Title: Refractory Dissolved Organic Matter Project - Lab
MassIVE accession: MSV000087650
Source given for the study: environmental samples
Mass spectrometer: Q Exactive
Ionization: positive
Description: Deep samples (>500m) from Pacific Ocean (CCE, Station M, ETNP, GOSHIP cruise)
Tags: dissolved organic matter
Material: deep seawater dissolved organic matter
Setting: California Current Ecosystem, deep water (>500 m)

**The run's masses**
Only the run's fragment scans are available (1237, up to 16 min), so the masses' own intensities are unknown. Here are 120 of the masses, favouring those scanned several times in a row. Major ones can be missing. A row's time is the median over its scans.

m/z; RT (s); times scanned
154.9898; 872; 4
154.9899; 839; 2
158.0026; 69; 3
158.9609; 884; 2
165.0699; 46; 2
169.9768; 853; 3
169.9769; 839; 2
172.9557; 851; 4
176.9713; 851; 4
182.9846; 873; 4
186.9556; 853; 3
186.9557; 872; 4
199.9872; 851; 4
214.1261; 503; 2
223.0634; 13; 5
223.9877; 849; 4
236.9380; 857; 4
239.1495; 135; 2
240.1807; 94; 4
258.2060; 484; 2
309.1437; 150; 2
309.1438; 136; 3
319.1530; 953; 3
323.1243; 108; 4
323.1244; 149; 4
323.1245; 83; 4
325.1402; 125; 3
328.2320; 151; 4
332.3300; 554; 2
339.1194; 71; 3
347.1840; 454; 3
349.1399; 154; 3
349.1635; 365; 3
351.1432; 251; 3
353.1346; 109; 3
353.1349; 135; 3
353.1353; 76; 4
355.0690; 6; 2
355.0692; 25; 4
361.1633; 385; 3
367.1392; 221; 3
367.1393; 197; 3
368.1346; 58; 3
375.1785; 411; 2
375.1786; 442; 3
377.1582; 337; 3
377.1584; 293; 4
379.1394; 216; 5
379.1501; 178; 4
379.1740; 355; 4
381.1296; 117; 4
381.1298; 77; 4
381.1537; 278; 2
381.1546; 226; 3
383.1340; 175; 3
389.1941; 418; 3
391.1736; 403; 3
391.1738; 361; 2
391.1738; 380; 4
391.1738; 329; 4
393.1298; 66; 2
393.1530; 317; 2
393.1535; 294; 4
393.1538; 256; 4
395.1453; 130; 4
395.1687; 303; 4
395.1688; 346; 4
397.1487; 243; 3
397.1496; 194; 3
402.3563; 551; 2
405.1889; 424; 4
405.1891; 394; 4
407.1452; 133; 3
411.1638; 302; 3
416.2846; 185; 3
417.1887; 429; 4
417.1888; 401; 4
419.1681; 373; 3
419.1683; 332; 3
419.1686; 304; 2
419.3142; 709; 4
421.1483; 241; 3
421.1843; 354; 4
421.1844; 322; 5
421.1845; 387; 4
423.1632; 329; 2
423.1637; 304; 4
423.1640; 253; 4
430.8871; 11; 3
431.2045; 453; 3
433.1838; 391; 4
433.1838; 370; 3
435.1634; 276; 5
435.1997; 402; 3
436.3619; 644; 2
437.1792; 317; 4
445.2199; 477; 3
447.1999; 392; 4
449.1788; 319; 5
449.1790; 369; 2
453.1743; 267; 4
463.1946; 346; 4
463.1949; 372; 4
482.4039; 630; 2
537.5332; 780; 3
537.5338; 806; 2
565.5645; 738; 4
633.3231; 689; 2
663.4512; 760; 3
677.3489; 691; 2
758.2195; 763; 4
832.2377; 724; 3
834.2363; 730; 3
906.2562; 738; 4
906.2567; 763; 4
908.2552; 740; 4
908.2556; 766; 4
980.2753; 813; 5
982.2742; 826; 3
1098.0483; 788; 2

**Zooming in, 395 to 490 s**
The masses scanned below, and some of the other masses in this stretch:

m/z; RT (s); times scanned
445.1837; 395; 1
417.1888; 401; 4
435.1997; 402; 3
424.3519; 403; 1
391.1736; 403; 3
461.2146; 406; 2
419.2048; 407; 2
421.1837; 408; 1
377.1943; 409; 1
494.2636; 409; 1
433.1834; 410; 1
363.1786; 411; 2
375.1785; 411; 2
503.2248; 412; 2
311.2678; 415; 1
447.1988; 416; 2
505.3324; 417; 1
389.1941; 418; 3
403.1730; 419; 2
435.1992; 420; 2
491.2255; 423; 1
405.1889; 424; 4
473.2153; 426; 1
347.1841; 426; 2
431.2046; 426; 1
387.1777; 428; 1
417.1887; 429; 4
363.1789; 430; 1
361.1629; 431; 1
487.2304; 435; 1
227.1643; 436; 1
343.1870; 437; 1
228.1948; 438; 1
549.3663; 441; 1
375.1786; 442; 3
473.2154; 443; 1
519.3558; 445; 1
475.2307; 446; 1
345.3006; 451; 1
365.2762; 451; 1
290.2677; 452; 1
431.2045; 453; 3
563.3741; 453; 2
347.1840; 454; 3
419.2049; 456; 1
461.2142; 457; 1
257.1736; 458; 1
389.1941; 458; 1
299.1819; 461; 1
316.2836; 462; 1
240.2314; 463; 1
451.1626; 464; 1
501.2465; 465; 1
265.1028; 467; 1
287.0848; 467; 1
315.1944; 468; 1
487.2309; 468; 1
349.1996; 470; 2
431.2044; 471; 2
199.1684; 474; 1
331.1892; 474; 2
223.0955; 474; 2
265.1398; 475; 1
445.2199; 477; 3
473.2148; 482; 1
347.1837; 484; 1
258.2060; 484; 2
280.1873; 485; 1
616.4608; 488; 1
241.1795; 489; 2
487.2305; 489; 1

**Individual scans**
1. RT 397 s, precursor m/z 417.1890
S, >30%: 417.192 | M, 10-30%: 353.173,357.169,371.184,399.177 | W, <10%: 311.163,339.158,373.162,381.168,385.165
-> Neutral losses: H2O to 399.177, 2 H2O to 381.168, CH2O2 to 371.184, CH2O2 + H2O to 353.173.

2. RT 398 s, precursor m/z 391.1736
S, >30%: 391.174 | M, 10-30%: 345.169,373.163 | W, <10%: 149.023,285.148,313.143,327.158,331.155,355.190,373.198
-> C21H27O7+; most likely C21H26O7 as [M+H]+. No structure assigned.
Fragment ions: 391.174 = C21H27O7+ precursor; 373.163 = C21H25O6+ loss of H2O; 327.158 = C20H23O4+ loss of CH2O2 + H2O; 285.148 = C18H21O3+ loss of C3H6O4; 149.023 = C8H5O3+

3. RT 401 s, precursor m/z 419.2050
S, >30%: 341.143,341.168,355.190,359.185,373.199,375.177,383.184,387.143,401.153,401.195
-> The ion is C23H31O7+.

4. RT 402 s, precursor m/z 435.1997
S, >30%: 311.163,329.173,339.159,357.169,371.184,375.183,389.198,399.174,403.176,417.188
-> Neutral losses: H2O to 417.188. Formula candidates: C23H31O8+, score 0.93. The first would be C23H30O8 as [M+H]+. Assuming C23H31O8+: fragments: 417.188 C23H29O7+, 371.184 C22H27O5+, 357.169 C21H25O5+, 329.173 C20H25O4+, 311.163 C20H23O3+.

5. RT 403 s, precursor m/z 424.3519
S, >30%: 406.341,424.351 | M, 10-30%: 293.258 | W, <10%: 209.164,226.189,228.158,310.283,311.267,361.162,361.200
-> C24H46N3O3+; most likely C24H45N3O3 as [M+H]+. No structure assigned.
Fragment ions: 424.351 = C24H46N3O3+ precursor; 406.341 = C24H44N3O2+ loss of H2O; 311.267 = C18H35N2O2+ loss of C6H11NO; 293.258 = C18H33N2O+ loss of C6H13NO2; 209.164 = C12H21N2O+

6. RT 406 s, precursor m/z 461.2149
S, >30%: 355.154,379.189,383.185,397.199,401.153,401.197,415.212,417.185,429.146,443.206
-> The ion is C25H33O8+.

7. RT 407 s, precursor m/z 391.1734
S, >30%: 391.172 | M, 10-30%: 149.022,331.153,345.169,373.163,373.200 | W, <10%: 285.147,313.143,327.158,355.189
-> C21H27O7+; most likely C21H26O7 as [M+H]+. No structure assigned.
Fragment ions: 391.172 = C21H27O7+ precursor; 373.163 = C21H25O6+ loss of H2O; 345.169 = C20H25O5+ loss of CH2O2; 327.158 = C20H23O4+ loss of CH2O2 + H2O; 313.143 = C19H21O4+ loss of C2H6O3; 285.147 = C18H21O3+ loss of C3H6O4; 149.022 = C8H5O3+

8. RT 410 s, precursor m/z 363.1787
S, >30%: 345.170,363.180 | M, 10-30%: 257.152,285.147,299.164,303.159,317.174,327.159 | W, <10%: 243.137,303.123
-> C20H27O6+; most likely C20H26O6 as [M+H]+. No structure assigned.

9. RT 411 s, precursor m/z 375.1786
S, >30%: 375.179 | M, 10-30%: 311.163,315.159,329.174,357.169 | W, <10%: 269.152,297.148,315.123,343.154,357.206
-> C21H27O6+; most likely C21H26O6 as [M+H]+. No structure assigned.

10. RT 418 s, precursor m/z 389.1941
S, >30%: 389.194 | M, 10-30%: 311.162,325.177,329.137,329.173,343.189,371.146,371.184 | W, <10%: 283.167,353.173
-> C22H29O6+; most likely C22H28O6 as [M+H]+. No structure assigned.
Possible structures for C22H28O6 [M+H]+ (probability): Quassin, COC1=CC(C)C2CC3OC(=O)CC4C(C)=C(OC)C(=O)C(C2(C)C1=O)C34C, p=44%; COC1=CC(C)C2CC3OC(=O)C=C4C(C)C5OCOC5C(C43C)C2(C)C1=O, p=7%; not listed, p=49%
Fragment ions: 389.194 = C22H29O6+ precursor; 371.184 = C22H27O5+ loss of H2O; 353.173 = C22H25O4+ loss of 2 H2O; 343.189 = C21H27O4+ loss of CH2O2; 329.173 = C20H25O4+ loss of C2H4O2; 329.137 = C19H21O5+ loss of C3H8O; 325.177 = C21H25O3+ loss of CH2O2 + H2O; 311.162 = C20H23O3+ loss of C2H6O3

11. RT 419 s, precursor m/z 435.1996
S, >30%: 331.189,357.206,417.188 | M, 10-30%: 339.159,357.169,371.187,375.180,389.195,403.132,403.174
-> Neutral losses: H2O to 417.188.

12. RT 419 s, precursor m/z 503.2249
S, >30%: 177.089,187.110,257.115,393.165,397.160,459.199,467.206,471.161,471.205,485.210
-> Ion formula probably C27H35O9+. A better scan would help confirm this.

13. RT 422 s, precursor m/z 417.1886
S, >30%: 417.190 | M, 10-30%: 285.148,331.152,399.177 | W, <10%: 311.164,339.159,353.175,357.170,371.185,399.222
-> Ion formula probably C23H29O7+. This ion alone may not settle the call.

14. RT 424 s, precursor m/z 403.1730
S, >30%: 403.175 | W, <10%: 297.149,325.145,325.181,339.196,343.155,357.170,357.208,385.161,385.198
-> Ion formula probably C22H27O7+. May be an in-source fragment.

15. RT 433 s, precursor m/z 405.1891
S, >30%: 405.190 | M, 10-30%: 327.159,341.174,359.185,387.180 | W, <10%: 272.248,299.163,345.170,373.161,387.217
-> C22H29O7+; most likely C22H28O7 as [M+H]+. No structure assigned.

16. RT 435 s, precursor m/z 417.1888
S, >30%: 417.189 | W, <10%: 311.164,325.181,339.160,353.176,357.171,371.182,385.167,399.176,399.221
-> Ion formula probably C23H29O7+. A better scan would help confirm this.

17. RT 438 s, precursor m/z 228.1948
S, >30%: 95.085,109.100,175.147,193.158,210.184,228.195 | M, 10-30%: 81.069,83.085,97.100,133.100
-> The ion is C13H26NO2+. Class: Fatty Acyls.
Fragment ions: 228.195 = C13H26NO2+ precursor; 210.184 = C13H24NO+ loss of H2O; 193.158 = C13H21O+ loss of H2O + NH3; 175.147 = C13H19+ loss of 2 H2O + NH3; 133.100 = C10H13+; 109.100 = C8H13+ loss of C5H13NO2; 97.100 = C7H13+ loss of C6H13NO2; 95.085 = C7H11+ loss of C6H15NO2; 83.085 = C6H11+ loss of C7H15NO2; 81.069 = C6H9+ loss of C7H17NO2

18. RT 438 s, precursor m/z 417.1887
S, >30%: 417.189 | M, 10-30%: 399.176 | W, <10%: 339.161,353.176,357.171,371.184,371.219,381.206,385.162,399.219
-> Ion formula probably C23H29O7+. A better scan would help confirm this.

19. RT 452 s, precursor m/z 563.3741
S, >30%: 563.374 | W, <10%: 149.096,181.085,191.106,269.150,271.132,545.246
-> Ion formula probably C27H56NaO10+. This ion alone may not settle the call.
Fragment ions: 563.374 = C27H56NaO10+ precursor; 191.106 = C12H15O2+; 181.085 = C10H13O3+; 149.096 = C10H13O+

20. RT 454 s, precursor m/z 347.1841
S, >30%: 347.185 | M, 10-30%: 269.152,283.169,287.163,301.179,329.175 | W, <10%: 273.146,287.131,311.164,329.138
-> C20H27O5+; most likely C20H26O5 as [M+H]+. No structure assigned.
Fragment ions: 347.185 = C20H27O5+ precursor; 287.163 = C18H23O3+ loss of C2H4O2; 283.169 = C19H23O2+ loss of CH2O2 + H2O; 273.146 = C17H21O3+ loss of C3H6O2; 269.152 = C18H21O2+ loss of C2H6O3

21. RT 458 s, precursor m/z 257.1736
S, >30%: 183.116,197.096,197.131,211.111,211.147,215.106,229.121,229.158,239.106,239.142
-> Ion formula probably C14H25O4+. This spectrum alone may not be enough to confirm it.

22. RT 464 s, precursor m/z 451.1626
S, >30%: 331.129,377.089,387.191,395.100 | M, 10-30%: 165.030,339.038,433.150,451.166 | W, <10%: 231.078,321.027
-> Neutral losses: H2O to 433.150, C4H8 to 395.100.

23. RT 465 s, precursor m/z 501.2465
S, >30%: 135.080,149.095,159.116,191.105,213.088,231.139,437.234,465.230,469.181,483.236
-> Ion formula probably C28H37O8+.
Fragment ions: 483.236 = C28H35O7+ loss of H2O; 191.105 = C12H15O2+; 159.116 = C12H15+; 149.095 = C10H13O+; 135.080 = C9H11O+

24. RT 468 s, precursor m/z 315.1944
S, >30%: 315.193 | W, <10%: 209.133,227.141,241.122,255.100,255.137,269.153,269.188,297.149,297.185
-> The ion is C20H27O3+.
Fragment ions: 315.193 = C20H27O3+ precursor; 269.188 = C19H25O+ loss of CH2O2; 269.153 = C18H21O2+ loss of C2H6O; 255.137 = C17H19O2+ loss of C3H8O; 241.122 = C16H17O2+ loss of C4H10O; 227.141 = C16H19O+ loss of C4H8O2

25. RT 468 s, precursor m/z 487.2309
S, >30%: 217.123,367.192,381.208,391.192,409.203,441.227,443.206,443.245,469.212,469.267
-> No annotation.

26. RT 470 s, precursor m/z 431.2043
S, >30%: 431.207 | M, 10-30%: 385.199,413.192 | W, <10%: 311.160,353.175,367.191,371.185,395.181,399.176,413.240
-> Neutral losses: H2O to 413.192, 2 H2O to 395.181, CH2O2 to 385.199. Formula candidates: C23H28N4NaO3+, score 0.09.

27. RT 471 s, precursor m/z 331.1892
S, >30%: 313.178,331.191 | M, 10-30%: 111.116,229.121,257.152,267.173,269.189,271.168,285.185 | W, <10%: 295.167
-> Neutral losses: H2O to 313.178, 2 H2O to 295.167, C2H4O2 to 271.168, CH2O2 + H2O to 267.173. By mass alone: 111.116 C8H15+.

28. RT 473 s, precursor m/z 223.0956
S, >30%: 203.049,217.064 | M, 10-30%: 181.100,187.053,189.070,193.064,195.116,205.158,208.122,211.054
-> The ion is C12H15O4+. A better scan would help confirm this.

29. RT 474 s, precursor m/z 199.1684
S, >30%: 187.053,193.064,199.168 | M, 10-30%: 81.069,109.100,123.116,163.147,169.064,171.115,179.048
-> Ion formula probably C12H23O2+. This spectrum alone may not be enough to confirm it.

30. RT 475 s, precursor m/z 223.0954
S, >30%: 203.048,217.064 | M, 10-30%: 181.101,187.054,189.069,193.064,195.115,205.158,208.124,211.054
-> The ion is C12H15O4+. A better scan would help confirm this.

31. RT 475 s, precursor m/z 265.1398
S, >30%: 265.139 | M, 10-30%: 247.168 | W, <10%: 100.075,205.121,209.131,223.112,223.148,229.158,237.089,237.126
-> By mass alone: 100.075 C5H10NO+.

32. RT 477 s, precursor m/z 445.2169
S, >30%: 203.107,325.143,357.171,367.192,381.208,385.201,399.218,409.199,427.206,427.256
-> Neutral losses: H2O to 427.206.

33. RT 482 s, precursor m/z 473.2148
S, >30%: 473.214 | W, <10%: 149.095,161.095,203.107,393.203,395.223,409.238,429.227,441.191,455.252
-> Ion formula probably C26H33O8+. A better scan would help confirm this.
Fragment ions: 473.214 = C26H33O8+ precursor; 393.203 = C25H29O4+ loss of CH4O4; 161.095 = C11H13O+; 149.095 = C10H13O+

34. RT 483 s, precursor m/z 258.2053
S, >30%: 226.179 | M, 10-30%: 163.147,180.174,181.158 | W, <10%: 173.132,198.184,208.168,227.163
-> C14H28NO3+; most likely C14H27NO3 as [M+H]+. No structure assigned. Class: Fatty Acyls.
Possible structures for C14H27NO3 [M+H]+ (probability): COC(=O)CCCCCCCCCCCC(N)=O (in silico), p=9%; 14-amino-14-oxotetradecanoic acid, NC(=O)CCCCCCCCCCCCC(=O)O (in silico), p=3%; not listed, p=88%
Fragment ions: 226.179 = C13H24NO2+ loss of CH4O; 198.184 = C12H24NO+ loss of C2H4O2; 181.158 = C12H21O+ loss of C2H7NO2; 180.174 = C12H22N+ loss of C2H6O3; 173.132 = C13H17+; 163.147 = C12H19+

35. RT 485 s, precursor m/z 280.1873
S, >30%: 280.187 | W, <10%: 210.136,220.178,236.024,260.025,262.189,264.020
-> Elutes with scan 34, and the two masses fit one molecule, C14H27NO3, as [M+H]+ there and [M+Na]+ here. The ion is then C14H27NNaO3+.

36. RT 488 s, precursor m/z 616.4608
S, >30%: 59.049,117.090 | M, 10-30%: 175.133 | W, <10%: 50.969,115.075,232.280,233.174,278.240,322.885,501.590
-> [M+NH4]+ of C30H62O11, probably PPG (10), CC(O)COC(C)COC(C)COC(C)COC(C)COC(C)COC(C)COC(C)COC(C)COC(C)CO. Class: Organooxygen compounds.
Possible structures for C30H62O11 [M+NH4]+ (probability): PPG (10), CC(O)COC(C)COC(C)COC(C)COC(C)COC(C)COC(C)COC(C)COC(C)COC(C)CO, p=79%; CC(O)COC(C)COC(C)COC(C)COC(C)COCC(C)OCC(C)OCC(C)OCC(C)OCC(C)O, p=6%; not listed, p=15%
Fragment ions: 233.174 = C12H25O4+; 175.133 = C9H19O3+; 117.090 = C6H13O2+; 115.075 = C6H11O2+; 59.049 = C3H7O+

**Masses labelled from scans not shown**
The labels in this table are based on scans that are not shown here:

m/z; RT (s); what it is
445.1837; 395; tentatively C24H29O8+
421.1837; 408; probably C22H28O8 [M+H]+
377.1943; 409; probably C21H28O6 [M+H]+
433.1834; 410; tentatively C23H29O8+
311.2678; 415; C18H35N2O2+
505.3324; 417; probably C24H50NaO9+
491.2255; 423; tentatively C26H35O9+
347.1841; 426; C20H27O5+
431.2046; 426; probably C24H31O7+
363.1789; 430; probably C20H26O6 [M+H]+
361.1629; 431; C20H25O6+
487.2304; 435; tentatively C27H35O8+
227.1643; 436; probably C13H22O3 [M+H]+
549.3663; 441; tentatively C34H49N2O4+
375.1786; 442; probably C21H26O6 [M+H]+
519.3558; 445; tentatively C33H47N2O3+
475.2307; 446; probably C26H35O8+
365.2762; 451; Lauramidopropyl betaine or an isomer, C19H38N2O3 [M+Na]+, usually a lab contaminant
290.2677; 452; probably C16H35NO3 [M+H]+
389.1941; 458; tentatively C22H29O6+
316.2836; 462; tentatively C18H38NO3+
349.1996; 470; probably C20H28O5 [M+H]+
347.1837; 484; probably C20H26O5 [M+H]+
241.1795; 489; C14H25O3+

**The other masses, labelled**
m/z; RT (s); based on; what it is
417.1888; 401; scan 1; no label
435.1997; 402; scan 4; no label
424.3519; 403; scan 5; probably C24H45N3O3 [M+H]+
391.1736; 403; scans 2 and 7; probably C21H26O7 [M+H]+
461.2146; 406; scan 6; probably C25H33O8+
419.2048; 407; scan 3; probably C23H31O7+
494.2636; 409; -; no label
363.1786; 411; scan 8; probably C20H26O6 [M+H]+
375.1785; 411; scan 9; probably C21H26O6 [M+H]+
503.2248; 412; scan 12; tentatively C27H35O9+
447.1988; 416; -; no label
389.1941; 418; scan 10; probably C22H28O6 [M+H]+
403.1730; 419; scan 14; tentatively C22H27O7+
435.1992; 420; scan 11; no label
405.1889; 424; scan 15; probably C22H28O7 [M+H]+
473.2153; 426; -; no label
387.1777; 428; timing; probably [M+H-H2O]+ of the molecule that gives 405.1889 (C22H28O7)
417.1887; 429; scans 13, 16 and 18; tentatively C23H29O7+
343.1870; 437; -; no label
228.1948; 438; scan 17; C13H26NO2+
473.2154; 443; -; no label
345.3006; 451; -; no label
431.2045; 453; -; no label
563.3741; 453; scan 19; tentatively C27H56NaO10+
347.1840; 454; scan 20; probably C20H26O5 [M+H]+
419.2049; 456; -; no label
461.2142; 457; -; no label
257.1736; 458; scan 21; tentatively C14H25O4+
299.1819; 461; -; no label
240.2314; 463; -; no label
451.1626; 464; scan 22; no label
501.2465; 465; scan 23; tentatively C28H37O8+
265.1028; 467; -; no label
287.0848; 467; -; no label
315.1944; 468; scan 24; C20H27O3+
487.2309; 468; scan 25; no label
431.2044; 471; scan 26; no label
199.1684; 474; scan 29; tentatively C12H23O2+
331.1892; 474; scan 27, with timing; probably [M+H-H2O]+ of the molecule that gives 349.1996 (C20H28O5)
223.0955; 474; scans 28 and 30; probably C12H15O4+
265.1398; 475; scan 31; no label
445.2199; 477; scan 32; no label
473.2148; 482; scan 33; tentatively C26H33O8+
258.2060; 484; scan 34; probably C14H27NO3 [M+H]+
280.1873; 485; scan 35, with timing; probably [M+Na]+ of the molecule that gives 258.2060 (C14H27NO3)
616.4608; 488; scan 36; likely PPG (10), C30H62O11 [M+NH4]+, usually a lab contaminant
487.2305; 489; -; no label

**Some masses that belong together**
- At 424 s, 2 masses probably come from one molecule, C22H28O7: 405.1889 [M+H]+ and 387.1777 [M+H-H2O]+.
- At 470 s, 2 masses probably come from one molecule, C20H28O5: 349.1996 [M+H]+ and 331.1892 [M+H-H2O]+.
- At 484 s, 2 masses probably come from one molecule, C14H27NO3: 258.2060 [M+H]+ and 280.1873 [M+Na]+.